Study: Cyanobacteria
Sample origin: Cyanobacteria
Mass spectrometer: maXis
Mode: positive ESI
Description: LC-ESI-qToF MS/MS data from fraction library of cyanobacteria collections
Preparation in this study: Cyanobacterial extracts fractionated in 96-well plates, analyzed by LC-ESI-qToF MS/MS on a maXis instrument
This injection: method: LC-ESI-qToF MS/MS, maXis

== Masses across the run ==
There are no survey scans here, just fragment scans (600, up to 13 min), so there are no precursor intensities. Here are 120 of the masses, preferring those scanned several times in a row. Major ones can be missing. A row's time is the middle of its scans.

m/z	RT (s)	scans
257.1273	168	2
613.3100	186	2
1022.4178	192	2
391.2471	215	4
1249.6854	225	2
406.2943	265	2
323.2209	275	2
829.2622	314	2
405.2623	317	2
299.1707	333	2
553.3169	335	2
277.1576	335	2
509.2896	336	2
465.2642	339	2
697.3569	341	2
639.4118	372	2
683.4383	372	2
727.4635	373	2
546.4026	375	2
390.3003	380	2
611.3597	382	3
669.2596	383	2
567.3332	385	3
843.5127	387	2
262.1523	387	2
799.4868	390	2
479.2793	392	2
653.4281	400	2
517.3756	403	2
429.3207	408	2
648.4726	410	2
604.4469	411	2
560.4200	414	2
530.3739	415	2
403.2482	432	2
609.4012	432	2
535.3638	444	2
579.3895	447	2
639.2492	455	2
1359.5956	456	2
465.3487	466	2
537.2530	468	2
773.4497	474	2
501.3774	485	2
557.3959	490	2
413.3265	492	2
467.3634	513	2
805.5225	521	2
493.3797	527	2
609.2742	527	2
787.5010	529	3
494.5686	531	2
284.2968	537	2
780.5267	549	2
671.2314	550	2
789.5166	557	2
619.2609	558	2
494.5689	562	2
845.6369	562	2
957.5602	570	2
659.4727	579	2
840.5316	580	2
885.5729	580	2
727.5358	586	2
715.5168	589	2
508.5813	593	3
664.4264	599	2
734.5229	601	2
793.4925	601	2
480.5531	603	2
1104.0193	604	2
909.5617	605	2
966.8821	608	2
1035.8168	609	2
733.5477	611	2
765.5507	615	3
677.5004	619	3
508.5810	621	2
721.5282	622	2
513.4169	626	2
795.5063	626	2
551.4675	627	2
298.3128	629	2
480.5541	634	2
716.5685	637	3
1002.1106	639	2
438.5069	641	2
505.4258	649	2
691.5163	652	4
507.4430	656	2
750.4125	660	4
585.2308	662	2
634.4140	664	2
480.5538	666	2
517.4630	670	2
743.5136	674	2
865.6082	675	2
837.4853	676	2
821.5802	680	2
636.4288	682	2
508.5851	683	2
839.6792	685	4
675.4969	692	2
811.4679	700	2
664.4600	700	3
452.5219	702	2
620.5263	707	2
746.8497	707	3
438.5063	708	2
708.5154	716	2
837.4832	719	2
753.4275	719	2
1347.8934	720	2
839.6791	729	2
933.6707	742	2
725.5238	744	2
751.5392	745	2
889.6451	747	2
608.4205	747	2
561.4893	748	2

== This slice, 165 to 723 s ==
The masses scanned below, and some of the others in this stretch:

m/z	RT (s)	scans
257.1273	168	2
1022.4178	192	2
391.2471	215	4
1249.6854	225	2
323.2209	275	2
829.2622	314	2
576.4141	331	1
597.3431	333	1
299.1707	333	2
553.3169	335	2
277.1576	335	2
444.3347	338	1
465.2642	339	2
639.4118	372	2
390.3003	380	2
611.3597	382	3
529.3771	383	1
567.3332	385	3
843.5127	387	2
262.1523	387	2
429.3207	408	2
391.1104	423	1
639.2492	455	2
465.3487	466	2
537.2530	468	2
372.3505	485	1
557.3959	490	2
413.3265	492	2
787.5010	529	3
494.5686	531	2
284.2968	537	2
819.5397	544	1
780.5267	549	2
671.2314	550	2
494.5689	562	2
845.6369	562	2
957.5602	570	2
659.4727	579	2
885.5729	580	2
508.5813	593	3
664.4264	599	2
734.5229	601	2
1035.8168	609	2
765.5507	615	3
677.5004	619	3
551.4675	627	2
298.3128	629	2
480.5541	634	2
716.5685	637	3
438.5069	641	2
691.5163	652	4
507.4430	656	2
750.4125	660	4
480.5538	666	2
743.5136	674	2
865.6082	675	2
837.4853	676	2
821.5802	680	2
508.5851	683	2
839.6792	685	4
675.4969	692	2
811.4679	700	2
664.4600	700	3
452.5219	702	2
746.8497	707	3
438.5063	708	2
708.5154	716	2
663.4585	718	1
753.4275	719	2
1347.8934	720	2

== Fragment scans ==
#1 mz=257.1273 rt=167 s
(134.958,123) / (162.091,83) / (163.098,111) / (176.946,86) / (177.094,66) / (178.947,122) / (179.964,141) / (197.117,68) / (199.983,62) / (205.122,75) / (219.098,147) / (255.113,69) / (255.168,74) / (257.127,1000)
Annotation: Ion formula probably C15H17N2O2+. This scan alone may not settle the call.

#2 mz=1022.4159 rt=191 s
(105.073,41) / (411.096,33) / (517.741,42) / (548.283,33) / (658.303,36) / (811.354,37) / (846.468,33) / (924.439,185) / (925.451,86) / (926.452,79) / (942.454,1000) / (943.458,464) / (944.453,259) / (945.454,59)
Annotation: Ion formula probably C47H65N7NaO15S+. This ion alone may not settle the call. (p = 0.70).
Fragment ions: 105.073 C5H13S+ | 942.454 C47H65N7NaO12+ loss of SO3

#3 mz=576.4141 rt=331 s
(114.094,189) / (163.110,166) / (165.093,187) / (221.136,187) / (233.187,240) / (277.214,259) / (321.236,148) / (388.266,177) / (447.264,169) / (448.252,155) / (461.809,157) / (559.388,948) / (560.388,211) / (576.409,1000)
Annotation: [M+NH4]+ of C30H54O9; best candidate, uncertain: Anapoe-X-114, CC(C)(C)CC(C)(C)c1ccc(OCCOCCOCCOCCOCCOCCOCCOCCO)cc1. (p = 0.69). Likely class: Benzene and substituted derivatives. This scan alone may not settle the call.
Fragment ions: 163.110 C11H15O+ | 221.136 C10H21O5+ | 233.187 C16H25O+ | 277.214 C18H29O2+ | 388.266 C20H38NO6+ loss of C10H20O3 | 448.252 C21H38NO9+ loss of C9H20 | 559.388 C30H55O9+ loss of NH3 | 576.409 C30H58NO9+ precursor
Ranked candidates for C30H54O9 [M+NH4]+: Anapoe-X-114, CC(C)(C)CC(C)(C)c1ccc(OCCOCCOCCOCCOCCOCCOCCOCCO)cc1 69% | CCCCCCCCc1ccc(OCCOCCOCCOCCOCCOCCOCCOCCO)cc1 3% | none of these 28%

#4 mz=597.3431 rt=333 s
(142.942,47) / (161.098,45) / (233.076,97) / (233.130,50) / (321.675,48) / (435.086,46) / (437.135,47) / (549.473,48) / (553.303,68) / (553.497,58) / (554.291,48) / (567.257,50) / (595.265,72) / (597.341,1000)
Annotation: Appears at about the same time as scan 3, and the two masses fit one molecule, C30H54O9, as [M+NH4]+ there and [M+K]+ here. So this ion is probably C30H54KO9+.

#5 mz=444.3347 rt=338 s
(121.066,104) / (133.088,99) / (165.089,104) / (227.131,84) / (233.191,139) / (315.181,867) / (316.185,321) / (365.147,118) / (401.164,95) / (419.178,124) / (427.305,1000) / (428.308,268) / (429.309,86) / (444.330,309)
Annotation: [M+NH4]+ of C24H42O6, probably CC(C)(C)CC(C)(C)c1ccc(OCCOCCOCCOCCOCCO)cc1. (p = 0.72). Likely class: Benzene and substituted derivatives.
Fragment ions: 121.066 C8H9O+ | 165.089 C10H13O2+ | 233.191 C16H25O+ (piece *CCOc1ccc(C(C)(C)CC(C)(C)C)cc1) | 315.181 C16H27O6+ (piece *c1ccc(OCCOCCOCCOCCOCCO)cc1) | 427.305 C24H43O6+ loss of NH3 | 444.330 C24H46NO6+ precursor
Ranked candidates for C24H42O6 [M+NH4]+: CC(C)(C)CC(C)(C)c1ccc(OCCOCCOCCOCCOCCO)cc1 72% | CCCCCC(C)(C)c1ccc(OCCOCCOCCOCCOCCO)cc1 5% | none of these 23%

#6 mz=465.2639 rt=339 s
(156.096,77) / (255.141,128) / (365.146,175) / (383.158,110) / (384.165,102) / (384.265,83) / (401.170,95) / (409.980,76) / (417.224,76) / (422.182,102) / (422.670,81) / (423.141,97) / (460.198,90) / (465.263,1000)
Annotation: Appears at about the same time as scan 5, and together they fit one molecule, C24H42O6, as [M+NH4]+ there and [M+K]+ here. The ion is then C24H42KO6+.

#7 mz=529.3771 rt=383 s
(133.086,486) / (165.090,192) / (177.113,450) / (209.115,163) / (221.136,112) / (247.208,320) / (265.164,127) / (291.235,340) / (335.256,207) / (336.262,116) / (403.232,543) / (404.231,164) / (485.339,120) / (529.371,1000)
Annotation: Likely formula C29H52O8 ([M+H]+, ion C29H53O8+). (p = 0.89).
Fragment ions: 165.090 C10H13O2+ | 209.115 C12H17O3+ | 247.208 C17H27O+ | 265.164 C12H25O6+ | 291.235 C19H31O2+ | 335.256 C21H35O3+ loss of C8H18O5 | 403.232 C20H35O8+ loss of C9H18
Ranked candidates for C29H52O8 [M+H]+: CCCCCCC(C)(C)c1ccc(OCCOCCOCCOCCOCCOCCOCCO)cc1 9% | CCCCCCCCCc1ccc(OCCOCCOCCOCCOCCOCCOCCO)cc1 8% | none of these 83%

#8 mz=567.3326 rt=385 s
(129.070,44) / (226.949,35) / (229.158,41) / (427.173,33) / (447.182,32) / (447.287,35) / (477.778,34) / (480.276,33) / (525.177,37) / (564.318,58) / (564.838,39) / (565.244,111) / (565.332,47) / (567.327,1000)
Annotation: Elutes with scan 7, and together they fit one molecule, C29H52O8, as [M+H]+ there and [M+K]+ here. So this ion is probably C29H52KO8+.

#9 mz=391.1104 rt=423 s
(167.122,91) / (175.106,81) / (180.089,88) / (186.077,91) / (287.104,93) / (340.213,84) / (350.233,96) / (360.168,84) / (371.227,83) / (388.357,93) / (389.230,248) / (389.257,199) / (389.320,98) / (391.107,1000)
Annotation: Ion formula probably C21H21NaO4P+. This ion alone may not settle the call.

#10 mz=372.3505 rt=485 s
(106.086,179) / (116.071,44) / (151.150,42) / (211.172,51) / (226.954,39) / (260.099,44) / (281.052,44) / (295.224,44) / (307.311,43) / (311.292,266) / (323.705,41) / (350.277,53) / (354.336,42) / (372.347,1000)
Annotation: Ion formula probably C22H46NO3+.

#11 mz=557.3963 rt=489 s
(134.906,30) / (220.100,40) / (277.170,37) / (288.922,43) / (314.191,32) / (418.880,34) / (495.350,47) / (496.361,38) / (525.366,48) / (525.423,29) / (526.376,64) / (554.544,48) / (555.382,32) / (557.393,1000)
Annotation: Ion formula probably C31H54N2NaO5+. This scan alone may not settle the call.

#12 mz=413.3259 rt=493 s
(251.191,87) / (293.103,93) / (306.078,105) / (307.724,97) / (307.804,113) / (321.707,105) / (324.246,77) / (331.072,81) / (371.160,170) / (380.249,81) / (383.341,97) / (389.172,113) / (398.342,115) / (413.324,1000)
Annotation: Ion formula probably C22H46NaO5+. This ion alone may not settle the call.

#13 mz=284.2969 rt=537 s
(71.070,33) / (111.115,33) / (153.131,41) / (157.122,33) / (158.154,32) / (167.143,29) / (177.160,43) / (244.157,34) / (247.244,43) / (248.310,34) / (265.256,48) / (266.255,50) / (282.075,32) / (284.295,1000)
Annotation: Ion formula probably C18H38NO+. This scan alone may not settle the call.

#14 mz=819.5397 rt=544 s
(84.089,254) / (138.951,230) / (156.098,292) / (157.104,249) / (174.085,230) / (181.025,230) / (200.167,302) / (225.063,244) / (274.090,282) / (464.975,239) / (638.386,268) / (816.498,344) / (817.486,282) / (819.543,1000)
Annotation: Ion formula probably C41H81NaO12P+. This ion alone may not settle the call.

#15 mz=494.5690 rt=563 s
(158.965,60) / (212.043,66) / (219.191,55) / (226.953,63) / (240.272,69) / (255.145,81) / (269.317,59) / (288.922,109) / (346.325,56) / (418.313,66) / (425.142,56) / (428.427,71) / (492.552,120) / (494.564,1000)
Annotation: Ion formula probably C34H72N+. This scan alone may not settle the call.

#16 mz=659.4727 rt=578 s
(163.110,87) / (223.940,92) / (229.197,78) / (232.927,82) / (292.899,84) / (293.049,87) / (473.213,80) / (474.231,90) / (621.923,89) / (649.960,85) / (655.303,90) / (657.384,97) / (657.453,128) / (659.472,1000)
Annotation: Ion formula probably C34H68NaO10+. This ion alone may not settle the call.

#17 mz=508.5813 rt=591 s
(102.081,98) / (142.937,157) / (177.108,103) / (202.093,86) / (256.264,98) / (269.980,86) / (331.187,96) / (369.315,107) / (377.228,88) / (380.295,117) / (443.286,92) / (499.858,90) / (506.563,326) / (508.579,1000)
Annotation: Ion formula probably C35H74N+.

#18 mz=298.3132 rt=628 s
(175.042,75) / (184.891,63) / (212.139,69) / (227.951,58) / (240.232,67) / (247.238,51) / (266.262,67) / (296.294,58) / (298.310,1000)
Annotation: Ion formula probably C19H40NO+. This scan alone may not settle the call.

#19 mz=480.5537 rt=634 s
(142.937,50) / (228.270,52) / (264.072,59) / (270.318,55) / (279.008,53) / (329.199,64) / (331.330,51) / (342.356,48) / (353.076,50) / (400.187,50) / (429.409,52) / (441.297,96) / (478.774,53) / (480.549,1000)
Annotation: Ion formula probably C33H70N+. This scan alone may not settle the call.

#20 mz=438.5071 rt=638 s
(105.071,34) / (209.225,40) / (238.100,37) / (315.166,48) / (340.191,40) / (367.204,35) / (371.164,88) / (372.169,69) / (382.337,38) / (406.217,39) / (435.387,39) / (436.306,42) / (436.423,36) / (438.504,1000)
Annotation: Ion formula probably C30H64N+. This scan alone may not settle the call.

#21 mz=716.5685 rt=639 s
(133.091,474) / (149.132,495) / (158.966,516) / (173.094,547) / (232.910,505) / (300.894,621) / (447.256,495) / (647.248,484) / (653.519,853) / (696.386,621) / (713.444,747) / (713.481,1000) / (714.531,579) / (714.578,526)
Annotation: Ion formula probably C40H78NO9+. This ion alone may not settle the call.

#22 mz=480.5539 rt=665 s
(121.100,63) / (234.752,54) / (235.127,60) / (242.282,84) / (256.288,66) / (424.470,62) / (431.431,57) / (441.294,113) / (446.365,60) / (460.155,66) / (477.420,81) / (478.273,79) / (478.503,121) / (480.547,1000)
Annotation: Ion formula probably C33H70N+. This scan alone may not settle the call.

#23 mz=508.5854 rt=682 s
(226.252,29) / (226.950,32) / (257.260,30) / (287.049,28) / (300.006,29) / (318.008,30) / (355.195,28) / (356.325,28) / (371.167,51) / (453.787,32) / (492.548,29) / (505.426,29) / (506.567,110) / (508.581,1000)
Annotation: Ion formula probably C35H74N+. This scan alone may not settle the call.

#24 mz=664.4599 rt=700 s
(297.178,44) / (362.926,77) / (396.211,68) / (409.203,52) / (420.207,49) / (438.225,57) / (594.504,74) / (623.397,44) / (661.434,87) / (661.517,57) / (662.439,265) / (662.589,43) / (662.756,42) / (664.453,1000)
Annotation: Ion formula probably C42H64O4P+. The selected precursor is its M+1 isotope peak.

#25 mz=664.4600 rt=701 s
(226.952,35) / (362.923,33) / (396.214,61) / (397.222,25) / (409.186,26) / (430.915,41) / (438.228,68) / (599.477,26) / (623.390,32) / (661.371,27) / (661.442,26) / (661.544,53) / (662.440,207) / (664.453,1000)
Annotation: Ion formula probably C42H64O4P+. The selected precursor is its M+1 isotope peak.

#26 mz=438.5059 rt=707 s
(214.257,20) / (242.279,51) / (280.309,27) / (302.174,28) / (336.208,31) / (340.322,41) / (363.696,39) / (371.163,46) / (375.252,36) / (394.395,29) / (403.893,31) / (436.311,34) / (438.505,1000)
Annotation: Ion formula probably C30H64N+. This scan alone may not settle the call.

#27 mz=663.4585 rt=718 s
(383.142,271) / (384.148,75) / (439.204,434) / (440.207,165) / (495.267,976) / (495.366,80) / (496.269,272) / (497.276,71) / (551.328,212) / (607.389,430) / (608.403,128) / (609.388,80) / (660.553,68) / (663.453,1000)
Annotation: [M+H]+ of C42H63O4P, probably Tris(2,4-di-tert-butylphenyl)phosphate, CC(C)(C)c1ccc(OP(=O)(Oc2ccc(C(C)(C)C)cc2C(C)(C)C)Oc2ccc(C(C)(C)C)cc2C(C)(C)C)c(C(C)(C)C)c1. (p = 0.79). Likely class: Organic phosphoric acids and derivatives.
Fragment ions: 383.142 C22H24O4P+ | 439.204 C26H32O4P+ | 495.267 C30H40O4P+ loss of C12H24 | 495.366 C36H47O+ | 497.276 C30H42O4P+ loss of C12H22 | 551.328 C34H48O4P+ loss of C8H16 | 607.389 C38H56O4P+ loss of C4H8
Ranked candidates for C42H63O4P [M+H]+: Tris(2,4-di-tert-butylphenyl)phosphate, CC(C)(C)c1ccc(OP(=O)(Oc2ccc(C(C)(C)C)cc2C(C)(C)C)Oc2ccc(C(C)(C)C)cc2C(C)(C)C)c(C(C)(C)C)c1 79% | none of these 21%

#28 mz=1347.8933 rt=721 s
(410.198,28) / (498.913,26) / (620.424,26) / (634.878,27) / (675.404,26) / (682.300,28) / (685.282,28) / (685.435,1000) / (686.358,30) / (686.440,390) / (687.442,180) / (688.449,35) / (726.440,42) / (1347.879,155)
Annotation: Comes out with scan 27, and the two masses fit one molecule, C42H63O4P, as [M+H]+ there and [2M+Na]+ here. That would make the ion C84H126NaO8P2+.

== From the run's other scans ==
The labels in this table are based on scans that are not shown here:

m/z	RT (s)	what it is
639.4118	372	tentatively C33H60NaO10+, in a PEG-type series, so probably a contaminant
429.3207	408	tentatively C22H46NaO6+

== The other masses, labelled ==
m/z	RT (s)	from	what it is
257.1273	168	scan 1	tentatively C15H17N2O2+
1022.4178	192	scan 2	tentatively C47H65N7NaO15S+
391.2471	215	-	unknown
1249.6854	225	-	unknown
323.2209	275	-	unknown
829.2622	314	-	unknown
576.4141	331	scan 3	tentatively Anapoe-X-114, C30H54O9 [M+NH4]+, usually a lab contaminant
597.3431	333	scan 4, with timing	probably [M+K]+ of the molecule that gives 576.4141 (tentatively Anapoe-X-114), usually a lab contaminant
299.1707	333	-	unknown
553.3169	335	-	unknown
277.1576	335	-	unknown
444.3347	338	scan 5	likely CC(C)(C)CC(C)(C)c1ccc(OCCOCCOCCOCCOCCO)cc1, C24H42O6 [M+NH4]+, usually a lab contaminant
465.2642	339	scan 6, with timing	probably [M+K]+ of the molecule that gives 444.3347 (likely CC(C)(C)CC(C)(C)c1ccc(OCCOCCOCCOCCOCCO)cc1), usually a lab contaminant
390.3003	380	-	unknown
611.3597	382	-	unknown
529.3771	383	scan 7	probably C29H52O8 [M+H]+
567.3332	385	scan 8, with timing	probably [M+K]+ of the molecule that gives 529.3771 (C29H52O8)
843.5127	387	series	likely a PEG-type polymer or detergent, one of a series with steps of C2H4O
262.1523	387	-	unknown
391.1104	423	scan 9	tentatively C21H21NaO4P+
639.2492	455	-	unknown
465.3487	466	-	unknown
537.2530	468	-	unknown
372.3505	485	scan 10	tentatively C22H46NO3+
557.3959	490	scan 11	tentatively C31H54N2NaO5+
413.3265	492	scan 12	tentatively C22H46NaO5+
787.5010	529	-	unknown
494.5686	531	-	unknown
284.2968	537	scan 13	tentatively C18H38NO+
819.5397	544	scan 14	tentatively C41H81NaO12P+
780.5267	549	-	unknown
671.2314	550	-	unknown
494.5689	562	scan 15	tentatively C34H72N+
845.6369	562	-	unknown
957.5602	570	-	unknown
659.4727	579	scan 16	tentatively C34H68NaO10+
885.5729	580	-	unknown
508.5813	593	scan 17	tentatively C35H74N+
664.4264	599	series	likely a PEG-type polymer or detergent, one of a series with steps of C2H4O
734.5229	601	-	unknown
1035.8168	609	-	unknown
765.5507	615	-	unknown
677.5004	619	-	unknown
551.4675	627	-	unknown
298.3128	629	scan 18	tentatively C19H40NO+
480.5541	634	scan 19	tentatively C33H70N+
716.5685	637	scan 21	tentatively C40H78NO9+
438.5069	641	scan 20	tentatively C30H64N+
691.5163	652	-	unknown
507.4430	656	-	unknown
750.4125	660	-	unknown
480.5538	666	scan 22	tentatively C33H70N+
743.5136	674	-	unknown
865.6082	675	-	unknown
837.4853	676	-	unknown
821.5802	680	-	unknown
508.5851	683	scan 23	tentatively C35H74N+
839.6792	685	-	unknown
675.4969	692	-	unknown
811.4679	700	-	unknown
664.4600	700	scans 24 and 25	perhaps an isotope peak of C42H64O4P+
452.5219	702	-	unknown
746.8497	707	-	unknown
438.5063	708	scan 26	tentatively C30H64N+
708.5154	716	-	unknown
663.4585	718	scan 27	likely Tris(2,4-di-tert-butylphenyl)phosphate, C42H63O4P [M+H]+, usually a lab contaminant
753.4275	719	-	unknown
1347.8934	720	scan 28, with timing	probably [2M+Na]+ of the molecule that gives 663.4585 (likely Tris(2,4-di-tert-butylphenyl)phosphate), usually a lab contaminant

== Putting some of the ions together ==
- At 331 s, 2 masses probably come from one molecule, tentatively Anapoe-X-114 (C30H54O9), usually a lab contaminant: 576.4141 [M+NH4]+ and 597.3431 [M+K]+.
- At 338 s, 2 masses probably come from one molecule, likely CC(C)(C)CC(C)(C)c1ccc(OCCOCCOCCOCCOCCO)cc1 (C24H42O6), usually a lab contaminant: 444.3347 [M+NH4]+ and 465.2642 [M+K]+.
- At 383 s, 2 masses probably come from one molecule, C29H52O8: 529.3771 [M+H]+ and 567.3332 [M+K]+.
- At 718 s, 2 masses probably come from one molecule, likely Tris(2,4-di-tert-butylphenyl)phosphate (C42H63O4P), usually a lab contaminant: 663.4585 [M+H]+ and 1347.8934 [2M+Na]+.